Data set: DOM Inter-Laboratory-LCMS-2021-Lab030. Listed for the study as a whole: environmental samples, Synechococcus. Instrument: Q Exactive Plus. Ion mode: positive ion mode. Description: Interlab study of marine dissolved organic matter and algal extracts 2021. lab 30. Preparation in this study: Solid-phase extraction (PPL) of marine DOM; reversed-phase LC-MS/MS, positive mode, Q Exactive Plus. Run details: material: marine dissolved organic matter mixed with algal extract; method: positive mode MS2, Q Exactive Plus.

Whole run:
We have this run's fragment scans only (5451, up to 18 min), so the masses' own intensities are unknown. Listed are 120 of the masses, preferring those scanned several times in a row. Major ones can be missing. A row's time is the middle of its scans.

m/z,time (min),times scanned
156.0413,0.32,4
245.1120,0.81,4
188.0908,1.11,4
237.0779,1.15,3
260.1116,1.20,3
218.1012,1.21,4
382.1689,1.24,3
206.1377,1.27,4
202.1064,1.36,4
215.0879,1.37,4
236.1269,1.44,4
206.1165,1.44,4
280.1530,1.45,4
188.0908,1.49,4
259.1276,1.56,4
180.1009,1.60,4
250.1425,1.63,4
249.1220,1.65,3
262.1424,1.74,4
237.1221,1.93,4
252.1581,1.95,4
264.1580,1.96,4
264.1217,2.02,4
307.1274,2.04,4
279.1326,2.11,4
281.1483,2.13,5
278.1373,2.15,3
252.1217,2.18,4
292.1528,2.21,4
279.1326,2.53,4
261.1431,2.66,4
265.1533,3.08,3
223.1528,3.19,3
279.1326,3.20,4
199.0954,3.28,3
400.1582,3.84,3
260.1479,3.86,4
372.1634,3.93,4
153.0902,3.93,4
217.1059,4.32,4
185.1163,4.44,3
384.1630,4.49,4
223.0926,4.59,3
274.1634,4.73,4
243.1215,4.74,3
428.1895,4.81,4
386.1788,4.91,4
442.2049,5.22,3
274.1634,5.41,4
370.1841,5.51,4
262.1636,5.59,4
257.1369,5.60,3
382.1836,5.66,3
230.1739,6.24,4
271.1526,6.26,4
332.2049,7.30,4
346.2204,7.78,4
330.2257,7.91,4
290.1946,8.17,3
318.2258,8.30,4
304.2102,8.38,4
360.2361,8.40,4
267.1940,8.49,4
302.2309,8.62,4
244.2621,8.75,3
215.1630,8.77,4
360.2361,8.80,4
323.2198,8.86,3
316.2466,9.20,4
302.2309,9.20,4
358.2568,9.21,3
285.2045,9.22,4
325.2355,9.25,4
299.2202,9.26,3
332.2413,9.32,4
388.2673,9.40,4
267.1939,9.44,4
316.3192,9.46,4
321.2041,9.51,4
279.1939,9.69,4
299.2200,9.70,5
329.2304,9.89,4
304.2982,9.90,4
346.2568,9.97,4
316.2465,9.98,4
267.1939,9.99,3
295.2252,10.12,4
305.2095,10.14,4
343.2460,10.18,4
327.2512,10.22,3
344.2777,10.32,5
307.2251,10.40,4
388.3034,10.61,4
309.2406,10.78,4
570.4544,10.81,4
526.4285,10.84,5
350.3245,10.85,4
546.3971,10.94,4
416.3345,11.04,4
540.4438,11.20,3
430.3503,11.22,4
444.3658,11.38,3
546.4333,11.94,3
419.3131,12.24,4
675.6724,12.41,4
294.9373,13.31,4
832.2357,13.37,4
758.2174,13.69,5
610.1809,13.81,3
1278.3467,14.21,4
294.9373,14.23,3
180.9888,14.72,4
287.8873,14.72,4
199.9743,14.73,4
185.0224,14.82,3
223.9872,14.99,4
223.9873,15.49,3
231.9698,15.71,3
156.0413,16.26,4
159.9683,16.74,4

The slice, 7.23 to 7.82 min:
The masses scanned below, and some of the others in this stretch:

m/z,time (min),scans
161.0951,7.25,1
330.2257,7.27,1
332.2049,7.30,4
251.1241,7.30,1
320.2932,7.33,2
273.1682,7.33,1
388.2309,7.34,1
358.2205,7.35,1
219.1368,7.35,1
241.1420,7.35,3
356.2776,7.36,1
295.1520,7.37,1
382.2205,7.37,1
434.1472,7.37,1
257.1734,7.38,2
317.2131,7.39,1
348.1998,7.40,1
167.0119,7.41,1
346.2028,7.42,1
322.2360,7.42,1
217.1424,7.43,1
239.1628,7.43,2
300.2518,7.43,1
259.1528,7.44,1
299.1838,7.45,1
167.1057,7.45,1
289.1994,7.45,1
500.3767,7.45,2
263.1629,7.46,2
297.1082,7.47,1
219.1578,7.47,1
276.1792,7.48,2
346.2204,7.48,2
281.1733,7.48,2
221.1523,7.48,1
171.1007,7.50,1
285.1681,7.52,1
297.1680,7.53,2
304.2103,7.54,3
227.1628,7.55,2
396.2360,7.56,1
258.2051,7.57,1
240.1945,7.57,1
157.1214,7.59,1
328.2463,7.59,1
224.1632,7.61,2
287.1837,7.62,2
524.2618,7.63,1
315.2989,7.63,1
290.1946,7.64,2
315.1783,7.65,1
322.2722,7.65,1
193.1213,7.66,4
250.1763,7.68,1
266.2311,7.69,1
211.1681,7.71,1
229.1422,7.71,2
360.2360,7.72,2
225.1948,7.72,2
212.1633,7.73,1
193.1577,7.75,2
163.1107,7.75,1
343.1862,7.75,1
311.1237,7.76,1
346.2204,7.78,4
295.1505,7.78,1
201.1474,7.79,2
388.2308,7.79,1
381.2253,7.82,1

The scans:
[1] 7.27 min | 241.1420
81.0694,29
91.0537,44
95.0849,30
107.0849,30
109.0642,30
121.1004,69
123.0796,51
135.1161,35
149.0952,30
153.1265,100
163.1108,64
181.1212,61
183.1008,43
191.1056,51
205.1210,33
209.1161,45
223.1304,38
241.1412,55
The ion is C13H21O4+.
Peak formulas, by exact mass:
81.0694: C6H9+
91.0537: C7H7+
95.0849: C7H11+
107.0849: C8H11+
109.0642: C7H9O+
123.0796: C8H11O+
135.1161: C10H15+
149.0952: C10H13O+ (C3H8O3 lost)
153.1265: C10H17O+ (C3H4O3 lost)
163.1108: C11H15O+ (C2H6O3 lost)
181.1212: C11H17O2+ (C2H4O2 lost)
183.1008: C10H15O3+ (C3H6O lost)
191.1056: C12H15O2+
205.1210: C13H17O2+ (2 H2O lost)
209.1161: C12H17O3+ (CH4O lost)
241.1412: C13H21O4+ (precursor)

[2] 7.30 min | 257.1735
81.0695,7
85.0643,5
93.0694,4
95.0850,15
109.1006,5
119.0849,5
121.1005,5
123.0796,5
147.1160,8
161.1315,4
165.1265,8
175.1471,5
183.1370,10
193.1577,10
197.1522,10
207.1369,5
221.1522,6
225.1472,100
Ion C14H25O4+, likely [M+H]+ of C14H24O4; structure open.
Peak formulas, by exact mass:
81.0695: C6H9+
85.0643: C5H9O+
93.0694: C7H9+
95.0850: C7H11+
109.1006: C8H13+
119.0849: C9H11+
123.0796: C8H11O+
147.1160: C11H15+
161.1315: C12H17+
165.1265: C11H17O+ (C3H8O3 lost)
175.1471: C13H19+
183.1370: C11H19O2+ (C3H6O2 lost)
193.1577: C13H21O+ (CH2O2 + H2O lost)
197.1522: C12H21O2+ (C2H4O2 lost)
207.1369: C13H19O2+
221.1522: C14H21O2+ (2 H2O lost)
225.1472: C13H21O3+ (CH4O lost)

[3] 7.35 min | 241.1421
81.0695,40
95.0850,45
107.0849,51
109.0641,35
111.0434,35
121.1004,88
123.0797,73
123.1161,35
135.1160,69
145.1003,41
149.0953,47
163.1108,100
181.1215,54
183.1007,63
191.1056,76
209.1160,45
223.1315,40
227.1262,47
The ion is C13H21O4+.
Peak formulas, by exact mass:
81.0695: C6H9+
95.0850: C7H11+
107.0849: C8H11+
109.0641: C7H9O+
111.0434: C6H7O2+
123.0797: C8H11O+
123.1161: C9H15+
135.1160: C10H15+
145.1003: C11H13+
149.0953: C10H13O+ (C3H8O3 lost)
163.1108: C11H15O+ (C2H6O3 lost)
181.1215: C11H17O2+ (C2H4O2 lost)
183.1007: C10H15O3+ (C3H6O lost)
191.1056: C12H15O2+
209.1160: C12H17O3+ (CH4O lost)
223.1315: C13H19O3+ (H2O lost)
227.1262: C12H19O4+ (CH2 lost)

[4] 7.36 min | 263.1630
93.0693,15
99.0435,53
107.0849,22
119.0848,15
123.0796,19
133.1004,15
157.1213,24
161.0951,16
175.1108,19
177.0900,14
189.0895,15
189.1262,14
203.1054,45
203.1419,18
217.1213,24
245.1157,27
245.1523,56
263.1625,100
The ion is C16H23O3+.
Peak formulas, by exact mass:
93.0693: C7H9+
99.0435: C5H7O2+
107.0849: C8H11+
119.0848: C9H11+
123.0796: C8H11O+
133.1004: C10H13+
157.1213: C9H17O2+
161.0951: C11H13O+
175.1108: C12H15O+ (C4H8O2 lost)
177.0900: C11H13O2+ (C5H10O lost)
189.0895: C12H13O2+ (C4H10O lost)
189.1262: C13H17O+ (C3H6O2 lost)
203.1054: C13H15O2+ (C3H8O lost)
203.1419: C14H19O+ (C2H4O2 lost)
217.1213: C14H17O2+ (C2H6O lost)
245.1523: C16H21O2+ (H2O lost)
263.1625: C16H23O3+ (precursor)

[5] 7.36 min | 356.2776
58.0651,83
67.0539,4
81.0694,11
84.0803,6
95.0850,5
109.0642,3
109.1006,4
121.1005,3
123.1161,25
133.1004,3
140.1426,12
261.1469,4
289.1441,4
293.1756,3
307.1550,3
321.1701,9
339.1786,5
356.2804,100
Formula candidates: C20H38NO4+, score 0.64. Under C20H38NO4+: peaks explained: 123.1161 C9H15+, 109.1006 C8H13+, 95.0850 C7H11+, 81.0694 C6H9+, 67.0539 C5H7+. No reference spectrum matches.

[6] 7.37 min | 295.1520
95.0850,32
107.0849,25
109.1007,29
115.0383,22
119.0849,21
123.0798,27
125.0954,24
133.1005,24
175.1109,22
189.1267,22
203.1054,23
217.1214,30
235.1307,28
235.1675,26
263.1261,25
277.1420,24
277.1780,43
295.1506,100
Ion C16H23O5+, likely [M+H]+ of C16H22O5; structure open.
Peak formulas, by exact mass:
95.0850: C7H11+
107.0849: C8H11+
109.1007: C8H13+
115.0383: C5H7O3+
119.0849: C9H11+
123.0798: C8H11O+
125.0954: C8H13O+
133.1005: C10H13+
175.1109: C12H15O+
189.1267: C13H17O+
203.1054: C13H15O2+ (C3H8O3 lost)
217.1214: C14H17O2+ (C2H6O3 lost)
235.1307: C14H19O3+ (C2H4O2 lost)
263.1261: C15H19O4+ (CH4O lost)
277.1420: C16H21O4+ (H2O lost)
295.1506: C16H23O5+ (precursor)

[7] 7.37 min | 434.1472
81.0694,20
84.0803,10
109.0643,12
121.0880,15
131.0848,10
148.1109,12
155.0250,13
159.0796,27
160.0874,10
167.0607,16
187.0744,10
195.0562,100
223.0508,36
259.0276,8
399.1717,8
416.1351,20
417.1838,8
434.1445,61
Formula candidates: C18H30NO7P2+, score 0.52. The first would be C18H29NO7P2 as [M+H]+. Under C18H30NO7P2+: assigned ions: 416.1351 C18H28NO6P2+, 259.0276 C10H13O4P2+, 223.0508 C11H12O3P+, 187.0744 C12H11O2+, 159.0796 C11H11O+, 148.1109 C10H14N+, 131.0848 C10H11+, 109.0643 C7H9O+, 84.0803 C5H10N+, 81.0694 C6H9+. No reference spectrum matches.

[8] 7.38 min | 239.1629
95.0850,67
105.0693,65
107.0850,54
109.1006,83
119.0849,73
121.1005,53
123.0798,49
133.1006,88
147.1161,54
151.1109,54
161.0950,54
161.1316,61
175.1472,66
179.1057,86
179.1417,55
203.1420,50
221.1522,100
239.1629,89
The ion is C14H23O3+. A better scan would help confirm this.
Peak formulas, by exact mass:
95.0850: C7H11+
105.0693: C8H9+
107.0850: C8H11+
109.1006: C8H13+
119.0849: C9H11+
123.0798: C8H11O+
133.1006: C10H13+
147.1161: C11H15+ (C3H8O3 lost)
151.1109: C10H15O+ (C4H8O2 lost)
161.0950: C11H13O+
161.1316: C12H17+ (C2H6O3 lost)
175.1472: C13H19+ (CH2O2 + H2O lost)
179.1057: C11H15O2+ (C3H8O lost)
179.1417: C12H19O+ (C2H4O2 lost)
203.1420: C14H19O+ (2 H2O lost)
221.1522: C14H21O2+ (H2O lost)
239.1629: C14H23O3+ (precursor)

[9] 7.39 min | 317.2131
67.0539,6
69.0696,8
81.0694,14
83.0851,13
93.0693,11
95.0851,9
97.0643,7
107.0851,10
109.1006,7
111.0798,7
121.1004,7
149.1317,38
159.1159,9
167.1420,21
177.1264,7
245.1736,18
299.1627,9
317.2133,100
Ion C16H30NO5+, likely [M+NH4]+ of C16H26O5; structure open. What was isolated is the M+1 isotope of that ion.

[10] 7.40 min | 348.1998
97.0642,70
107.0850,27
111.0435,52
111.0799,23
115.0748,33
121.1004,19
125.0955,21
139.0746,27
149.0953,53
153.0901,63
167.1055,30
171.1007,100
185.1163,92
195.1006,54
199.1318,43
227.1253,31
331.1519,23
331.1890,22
Tentative composition C16H30NO7+.
Peak formulas, by exact mass:
97.0642: C6H9O+
107.0850: C8H11+
111.0435: C6H7O2+
111.0799: C7H11O+
115.0748: C6H11O2+
125.0955: C8H13O+
139.0746: C8H11O2+
149.0953: C10H13O+
153.0901: C9H13O2+
167.1055: C10H15O2+
171.1007: C9H15O3+
185.1163: C10H17O3+
199.1318: C11H19O3+

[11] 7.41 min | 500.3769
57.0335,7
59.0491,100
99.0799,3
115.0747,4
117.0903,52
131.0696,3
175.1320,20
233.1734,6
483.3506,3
[M+NH4]+ of C24H50O9, probably PPG (8), CC(O)COC(C)COC(C)COC(C)COC(C)COC(C)COC(C)COC(C)CO. Class: Organooxygen compounds.
Peak formulas, by exact mass:
57.0335: C3H5O+
59.0491: C3H7O+
117.0903: C6H13O2+
175.1320: C9H19O3+
233.1734: C12H25O4+
Possible structures for C24H50O9 [M+NH4]+ (probability):
PPG (8), CC(O)COC(C)COC(C)COC(C)COC(C)COC(C)COC(C)COC(C)CO, p=0.72
CC(O)COC(C)COC(C)COC(C)COCC(C)OCC(C)OCC(C)OCC(C)O, p=0.06
not listed, p=0.22

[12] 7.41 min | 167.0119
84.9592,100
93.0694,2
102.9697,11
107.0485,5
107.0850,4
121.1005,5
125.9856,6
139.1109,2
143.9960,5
Likely calcium adduct ion: CaC5H7N2O2+. A better scan would help confirm this.

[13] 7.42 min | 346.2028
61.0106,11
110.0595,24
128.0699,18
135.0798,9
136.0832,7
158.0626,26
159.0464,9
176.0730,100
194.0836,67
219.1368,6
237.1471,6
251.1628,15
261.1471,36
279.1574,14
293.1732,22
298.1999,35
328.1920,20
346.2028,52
Tentative composition C17H32NO4S+. A better scan would help confirm this.
Peak formulas, by exact mass:
61.0106: C2H5S+
110.0595: C6H8NO+
128.0699: C6H10NO2+
135.0798: C9H11O+
158.0626: C7H12NOS+
159.0464: C7H11O2S+
176.0730: C7H14NO2S+
194.0836: C7H16NO3S+
219.1368: C14H19O2+
237.1471: C14H21O3+
251.1628: C15H23O3+
298.1999: C16H28NO4+ (CH4S lost)
328.1920: C17H30NO3S+ (H2O lost)
346.2028: C17H32NO4S+ (precursor)

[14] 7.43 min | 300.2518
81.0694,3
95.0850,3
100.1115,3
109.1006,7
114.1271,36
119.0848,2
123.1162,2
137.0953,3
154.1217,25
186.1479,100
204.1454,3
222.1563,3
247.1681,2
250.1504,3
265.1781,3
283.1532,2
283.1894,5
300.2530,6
Tentative composition C17H34NO3+.
Peak formulas, by exact mass:
109.1006: C8H13+
114.1271: C7H16N+
154.1217: C9H16NO+
186.1479: C10H20NO2+
300.2530: C17H34NO3+ (precursor)

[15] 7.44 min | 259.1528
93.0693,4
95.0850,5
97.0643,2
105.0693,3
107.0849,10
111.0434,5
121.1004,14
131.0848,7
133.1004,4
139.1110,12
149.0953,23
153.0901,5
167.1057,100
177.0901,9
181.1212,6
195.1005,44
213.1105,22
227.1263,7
[M+H]+ of C13H22O5; a weak lead is dimethyl 4-oxoundecanedioate, COC(=O)CCCCCCC(=O)CCC(=O)OC or something close to it.
Peak formulas, by exact mass:
95.0850: C7H11+
107.0849: C8H11+
111.0434: C6H7O2+
131.0848: C10H11+
139.1110: C9H15O+
149.0953: C10H13O+
153.0901: C9H13O2+
167.1057: C10H15O2+ (C3H8O3 lost)
177.0901: C11H13O2+
181.1212: C11H17O2+ (C2H6O3 lost)
195.1005: C11H15O3+
213.1105: C11H17O4+ (C2H6O lost)
227.1263: C12H19O4+ (CH4O lost)
Possible structures for C13H22O5 [M+H]+ (probability):
dimethyl 4-oxoundecanedioate, COC(=O)CCCCCCC(=O)CCC(=O)OC, p=0.14
not listed, p=0.86

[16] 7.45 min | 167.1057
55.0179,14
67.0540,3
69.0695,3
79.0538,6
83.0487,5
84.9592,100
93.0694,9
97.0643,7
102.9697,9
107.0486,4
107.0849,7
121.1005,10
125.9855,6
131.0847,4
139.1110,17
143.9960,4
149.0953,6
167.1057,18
The ion is C10H15O2+. Some main peaks are unassigned, so the spectrum may be mixed.

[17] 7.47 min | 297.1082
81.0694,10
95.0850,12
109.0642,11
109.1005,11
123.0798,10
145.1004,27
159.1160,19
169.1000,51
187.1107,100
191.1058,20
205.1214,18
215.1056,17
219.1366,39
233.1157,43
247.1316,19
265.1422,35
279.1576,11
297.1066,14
Ion C13H22KO5+, likely [M+K]+ of C13H22O5; structure open. This ion alone may not settle the call.
Peak formulas, by exact mass:
81.0694: C6H9+
95.0850: C7H11+
109.0642: C7H9O+
109.1005: C8H13+
123.0798: C8H11O+
145.1004: C11H13+
159.1160: C12H15+
187.1107: C13H15O+
191.1058: C12H15O2+
205.1214: C13H17O2+
297.1066: C13H22KO5+ (precursor)

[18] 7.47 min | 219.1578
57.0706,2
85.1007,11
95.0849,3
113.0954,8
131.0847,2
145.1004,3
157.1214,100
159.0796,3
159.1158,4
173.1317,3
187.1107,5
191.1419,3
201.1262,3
[M+H]+ of C11H22O4, probably 2-(2-hydroxyethoxy)ethyl heptanoate, CCCCCCC(=O)OCCOCCO. Class: Fatty Acyls.
Peak formulas, by exact mass:
85.1007: C6H13+ (*CCCCCC)
113.0954: C7H13O+ (*C(=O)CCCCCC)
157.1214: C9H17O2+ (*CCOC(=O)CCCCCC)
Possible structures for C11H22O4 [M+H]+ (probability):
2-(2-hydroxyethoxy)ethyl heptanoate, CCCCCCC(=O)OCCOCCO, p=0.70
not listed, p=0.30

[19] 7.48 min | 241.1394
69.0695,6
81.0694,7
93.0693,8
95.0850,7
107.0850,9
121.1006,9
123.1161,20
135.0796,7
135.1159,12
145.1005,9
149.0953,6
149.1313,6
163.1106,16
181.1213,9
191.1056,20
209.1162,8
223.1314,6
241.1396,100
[M+Na]+ of C11H22O4; best candidate, uncertain: 2-(2-hydroxyethoxy)ethyl heptanoate, CCCCCCC(=O)OCCOCCO. Class: Fatty Acyls. This ion alone may not settle the call.
Peak formulas, by exact mass:
69.0695: C5H9+
81.0694: C6H9+
93.0693: C7H9+
95.0850: C7H11+
107.0850: C8H11+
123.1161: C9H15+
135.0796: C9H11O+
135.1159: C10H15+
145.1005: C11H13+
149.0953: C10H13O+
149.1313: C11H17+
163.1106: C11H15O+
181.1213: C11H17O2+
241.1396: C11H22NaO4+ (precursor)

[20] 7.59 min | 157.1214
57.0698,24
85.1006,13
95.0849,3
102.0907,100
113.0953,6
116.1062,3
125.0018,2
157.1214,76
Tentative composition C9H17O2+.

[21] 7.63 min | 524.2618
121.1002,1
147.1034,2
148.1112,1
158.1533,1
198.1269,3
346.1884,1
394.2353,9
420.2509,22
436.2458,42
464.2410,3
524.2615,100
Tentative composition C30H38NO7+.
Peak formulas, by exact mass:
198.1269: C14H16N+
394.2353: C25H32NO3+
420.2509: C27H34NO3+
436.2458: C27H34NO4+ (C3H4O3 lost)
464.2410: C28H34NO5+ (C2H4O2 lost)
524.2615: C30H38NO7+ (precursor)

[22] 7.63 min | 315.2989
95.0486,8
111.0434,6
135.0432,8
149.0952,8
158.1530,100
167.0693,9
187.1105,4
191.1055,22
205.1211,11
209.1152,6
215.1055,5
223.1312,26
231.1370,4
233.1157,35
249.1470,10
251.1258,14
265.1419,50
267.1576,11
The ion is C18H39N2O2+. Some main peaks are unassigned, so the spectrum may be mixed.

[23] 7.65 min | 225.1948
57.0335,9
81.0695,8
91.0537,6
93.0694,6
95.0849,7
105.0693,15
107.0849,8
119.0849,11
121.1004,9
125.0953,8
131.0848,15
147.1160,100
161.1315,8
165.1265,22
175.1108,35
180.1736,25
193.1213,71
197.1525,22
[M+H]+ of C13H24N2O; a weak lead is Dicyclohexylurea, O=C(NC1CCCCC1)NC1CCCCC1 or something close to it. A better scan would help confirm this.
Peak formulas, by exact mass:
57.0335: C3H5O+
81.0695: C6H9+
91.0537: C7H7+
93.0694: C7H9+
95.0849: C7H11+
105.0693: C8H9+
107.0849: C8H11+
119.0849: C9H11+
125.0953: C8H13O+
147.1160: C11H15+
161.1315: C12H17+
165.1265: C11H17O+ (C2H8N2 lost)
180.1736: C12H22N+ (CH3NO lost)
Possible structures for C13H24N2O [M+H]+ (probability):
Dicyclohexylurea, O=C(NC1CCCCC1)NC1CCCCC1, p=0.45
not listed, p=0.55

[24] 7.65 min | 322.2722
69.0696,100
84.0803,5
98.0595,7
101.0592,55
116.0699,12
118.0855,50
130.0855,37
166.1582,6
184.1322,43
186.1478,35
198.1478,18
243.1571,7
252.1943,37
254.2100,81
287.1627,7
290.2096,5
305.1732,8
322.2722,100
Ion C20H36NO2+, likely [M+H]+ of C20H35NO2; structure open.
Peak formulas, by exact mass:
69.0696: C5H9+
84.0803: C5H10N+
98.0595: C5H8NO+
101.0592: C5H9O2+
116.0699: C5H10NO2+
118.0855: C5H12NO2+
130.0855: C6H12NO2+
166.1582: C11H20N+
184.1322: C10H18NO2+
186.1478: C10H20NO2+
198.1478: C11H20NO2+
252.1943: C15H26NO2+ (C5H10 lost)
254.2100: C15H28NO2+ (C5H8 lost)
322.2722: C20H36NO2+ (precursor)

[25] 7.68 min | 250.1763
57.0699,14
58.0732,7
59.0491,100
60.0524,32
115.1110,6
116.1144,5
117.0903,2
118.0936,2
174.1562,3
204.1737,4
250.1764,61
[M+Na]+ of C13H25NO2; a weak lead is 13-aminotridec-8-enoic acid, NCCCCC=CCCCCCCC(=O)O or something close to it. Class: Fatty Acyls. This ion alone may not settle the call.
Peak formulas, by exact mass:
57.0699: C4H9+
59.0491: C3H7O+
115.1110: C7H15O+
250.1764: C13H25NNaO2+ (precursor)

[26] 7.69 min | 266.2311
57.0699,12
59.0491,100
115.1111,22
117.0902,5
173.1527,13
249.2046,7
[M+NH4]+ of C13H28O4; a weak lead is Tri(propylene glycol) butyl ether, CCCCOCC(C)OCC(C)OCC(C)O or something close to it. Class: Organooxygen compounds.
Peak formulas, by exact mass:
57.0699: C4H9+
59.0491: C3H7O+
115.1111: C7H15O+
117.0902: C6H13O2+
173.1527: C10H21O2+
249.2046: C13H29O4+ (NH3 lost)
Possible structures for C13H28O4 [M+NH4]+ (probability):
Tri(propylene glycol) butyl ether, CCCCOCC(C)OCC(C)OCC(C)O, p=0.37
3-[3-(3-butoxypropoxy)propoxy]propan-1-ol, CCCCOCCCOCCCOCCCO, p=0.14
not listed, p=0.49

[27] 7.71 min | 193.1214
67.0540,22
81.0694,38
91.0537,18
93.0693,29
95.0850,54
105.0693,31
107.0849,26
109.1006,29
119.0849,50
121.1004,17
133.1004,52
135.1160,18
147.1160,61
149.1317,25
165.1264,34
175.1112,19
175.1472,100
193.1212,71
The ion is C12H17O2+.
Peak formulas, by exact mass:
67.0540: C5H7+
81.0694: C6H9+
91.0537: C7H7+
93.0693: C7H9+
95.0850: C7H11+ (C5H6O2 lost)
105.0693: C8H9+ (C4H8O2 lost)
107.0849: C8H11+ (C4H6O2 lost)
109.1006: C8H13+ (C4H4O2 lost)
119.0849: C9H11+ (C3H6O2 lost)
133.1004: C10H13+ (C2H4O2 lost)
135.1160: C10H15+ (C2H2O2 lost)
147.1160: C11H15+ (CH2O2 lost)
149.1317: C11H17+ (CO2 lost)
165.1264: C11H17O+ (CO lost)
175.1112: C12H15O+ (H2O lost)
193.1212: C12H17O2+ (precursor)

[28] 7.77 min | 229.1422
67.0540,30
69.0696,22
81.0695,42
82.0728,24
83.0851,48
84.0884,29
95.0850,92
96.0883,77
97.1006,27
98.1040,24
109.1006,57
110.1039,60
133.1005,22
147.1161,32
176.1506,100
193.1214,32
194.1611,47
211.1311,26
Tentative composition C12H21O4+.
Peak formulas, by exact mass:
67.0540: C5H7+
69.0696: C5H9+
81.0695: C6H9+
83.0851: C6H11+
95.0850: C7H11+
97.1006: C7H13+
109.1006: C8H13+
133.1005: C10H13+
147.1161: C11H15+
193.1214: C12H17O2+ (2 H2O lost)
211.1311: C12H19O3+ (H2O lost)

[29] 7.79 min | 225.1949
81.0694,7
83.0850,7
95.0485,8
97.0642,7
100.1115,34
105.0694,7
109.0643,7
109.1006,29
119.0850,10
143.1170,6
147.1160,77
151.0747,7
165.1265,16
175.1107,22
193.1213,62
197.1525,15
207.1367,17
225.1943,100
[M+H]+ of C13H24N2O; a weak lead is Dicyclohexylurea, O=C(NC1CCCCC1)NC1CCCCC1 or something close to it. A better scan would help confirm this.
Peak formulas, by exact mass:
81.0694: C6H9+
83.0850: C6H11+
95.0485: C6H7O+
97.0642: C6H9O+
100.1115: C6H14N+
105.0694: C8H9+
109.0643: C7H9O+
109.1006: C8H13+
119.0850: C9H11+
143.1170: C7H15N2O+ (C6H10 lost)
147.1160: C11H15+
165.1265: C11H17O+ (C2H8N2 lost)
225.1943: C13H25N2O+ (precursor)
Possible structures for C13H24N2O [M+H]+ (probability):
Dicyclohexylurea, O=C(NC1CCCCC1)NC1CCCCC1, p=0.45
not listed, p=0.55

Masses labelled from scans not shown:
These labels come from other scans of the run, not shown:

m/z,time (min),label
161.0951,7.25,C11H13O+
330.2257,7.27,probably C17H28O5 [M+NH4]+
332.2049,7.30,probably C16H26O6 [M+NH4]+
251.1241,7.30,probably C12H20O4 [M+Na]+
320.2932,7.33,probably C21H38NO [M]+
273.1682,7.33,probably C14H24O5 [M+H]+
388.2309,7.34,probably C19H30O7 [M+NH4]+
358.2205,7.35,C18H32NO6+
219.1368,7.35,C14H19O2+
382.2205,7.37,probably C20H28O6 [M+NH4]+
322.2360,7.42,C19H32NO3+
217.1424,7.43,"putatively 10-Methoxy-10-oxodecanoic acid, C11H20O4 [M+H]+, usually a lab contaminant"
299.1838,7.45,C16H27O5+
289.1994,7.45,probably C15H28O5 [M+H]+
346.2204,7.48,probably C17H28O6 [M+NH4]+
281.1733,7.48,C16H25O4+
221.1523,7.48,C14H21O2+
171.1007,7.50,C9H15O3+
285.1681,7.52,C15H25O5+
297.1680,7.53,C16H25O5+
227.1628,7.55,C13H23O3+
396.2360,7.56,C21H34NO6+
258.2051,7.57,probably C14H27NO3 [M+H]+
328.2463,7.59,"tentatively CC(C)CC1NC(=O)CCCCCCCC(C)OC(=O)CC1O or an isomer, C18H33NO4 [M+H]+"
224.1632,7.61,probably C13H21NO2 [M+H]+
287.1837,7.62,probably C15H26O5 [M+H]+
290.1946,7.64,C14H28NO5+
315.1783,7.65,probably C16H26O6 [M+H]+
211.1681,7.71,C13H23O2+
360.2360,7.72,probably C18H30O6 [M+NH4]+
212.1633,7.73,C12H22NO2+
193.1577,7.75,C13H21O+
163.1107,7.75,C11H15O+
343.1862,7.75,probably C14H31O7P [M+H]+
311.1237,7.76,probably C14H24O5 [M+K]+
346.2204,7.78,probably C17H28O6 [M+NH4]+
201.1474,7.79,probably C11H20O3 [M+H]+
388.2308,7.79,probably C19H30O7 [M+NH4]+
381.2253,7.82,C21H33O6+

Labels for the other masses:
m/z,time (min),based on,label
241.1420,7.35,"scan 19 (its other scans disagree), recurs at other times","tentatively 2-(2-hydroxyethoxy)ethyl heptanoate, C11H22O4 [M+Na]+, usually a lab contaminant (perhaps background, or a peak's tail)"
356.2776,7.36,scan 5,unknown
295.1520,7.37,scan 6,probably C16H22O5 [M+H]+
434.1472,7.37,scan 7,unknown
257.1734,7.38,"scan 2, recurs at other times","probably C14H24O4 [M+H]+ (perhaps background, or a peak's tail)"
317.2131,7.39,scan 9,perhaps an isotope peak of C16H30NO5+
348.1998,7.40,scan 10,tentatively C16H30NO7+
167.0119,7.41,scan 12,probably a calcium adduct ion
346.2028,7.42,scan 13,tentatively C17H32NO4S+
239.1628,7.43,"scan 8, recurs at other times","probably C14H23O3+ (perhaps background, or a peak's tail)"
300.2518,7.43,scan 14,tentatively C17H34NO3+
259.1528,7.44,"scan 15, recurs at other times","tentatively dimethyl 4-oxoundecanedioate or an isomer, C13H22O5 [M+H]+ (perhaps background, or a peak's tail)"
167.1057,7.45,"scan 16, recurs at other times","probably C10H15O2+ (the spectrum may be mixed) (perhaps background, or a peak's tail)"
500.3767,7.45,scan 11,"likely PPG (8), C24H50O9 [M+NH4]+, usually a lab contaminant"
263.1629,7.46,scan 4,C16H23O3+
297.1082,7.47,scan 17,probably C13H22O5 [M+K]+
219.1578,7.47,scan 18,"likely 2-(2-hydroxyethoxy)ethyl heptanoate, C11H22O4 [M+H]+, usually a lab contaminant"
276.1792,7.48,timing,probably [M+NH4]+ of the molecule that gives 297.1082 (C13H22O5)
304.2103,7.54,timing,probably [M+NH4]+ of the molecule that gives 287.1837 (C15H26O5)
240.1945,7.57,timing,probably [M+H-H2O]+ of the molecule that gives 258.2051 (C14H27NO3)
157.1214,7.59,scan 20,tentatively C9H17O2+
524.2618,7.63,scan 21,tentatively C30H38NO7+
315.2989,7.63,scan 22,probably C18H39N2O2+ (the spectrum may be mixed)
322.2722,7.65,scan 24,probably C20H35NO2 [M+H]+
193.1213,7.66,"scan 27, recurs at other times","C12H17O2+ (perhaps background, or a peak's tail)"
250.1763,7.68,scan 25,"tentatively 13-aminotridec-8-enoic acid or an isomer, C13H25NO2 [M+Na]+"
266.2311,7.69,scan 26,"tentatively Tri(propylene glycol) butyl ether or an isomer, C13H28O4 [M+NH4]+, usually a lab contaminant"
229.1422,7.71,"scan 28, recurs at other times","tentatively C12H21O4+ (perhaps background, or a peak's tail)"
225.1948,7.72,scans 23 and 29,"tentatively Dicyclohexylurea or an isomer, C13H24N2O [M+H]+, usually a lab contaminant"
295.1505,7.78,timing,probably [M+Na]+ of the molecule that gives 311.1237 (C14H24O5)

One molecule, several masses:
- At 7.47 min, 2 masses probably come from one molecule, C13H22O5: 297.1082 [M+K]+ and 276.1792 [M+NH4]+.
- At 7.57 min, 2 masses probably come from one molecule, C14H27NO3: 258.2051 [M+H]+ and 240.1945 [M+H-H2O]+.
- At 7.62 min, 2 masses probably come from one molecule, C15H26O5: 287.1837 [M+H]+ and 304.2103 [M+NH4]+.
- At 7.76 min, 2 masses probably come from one molecule, C14H24O5: 311.1237 [M+K]+ and 295.1505 [M+Na]+.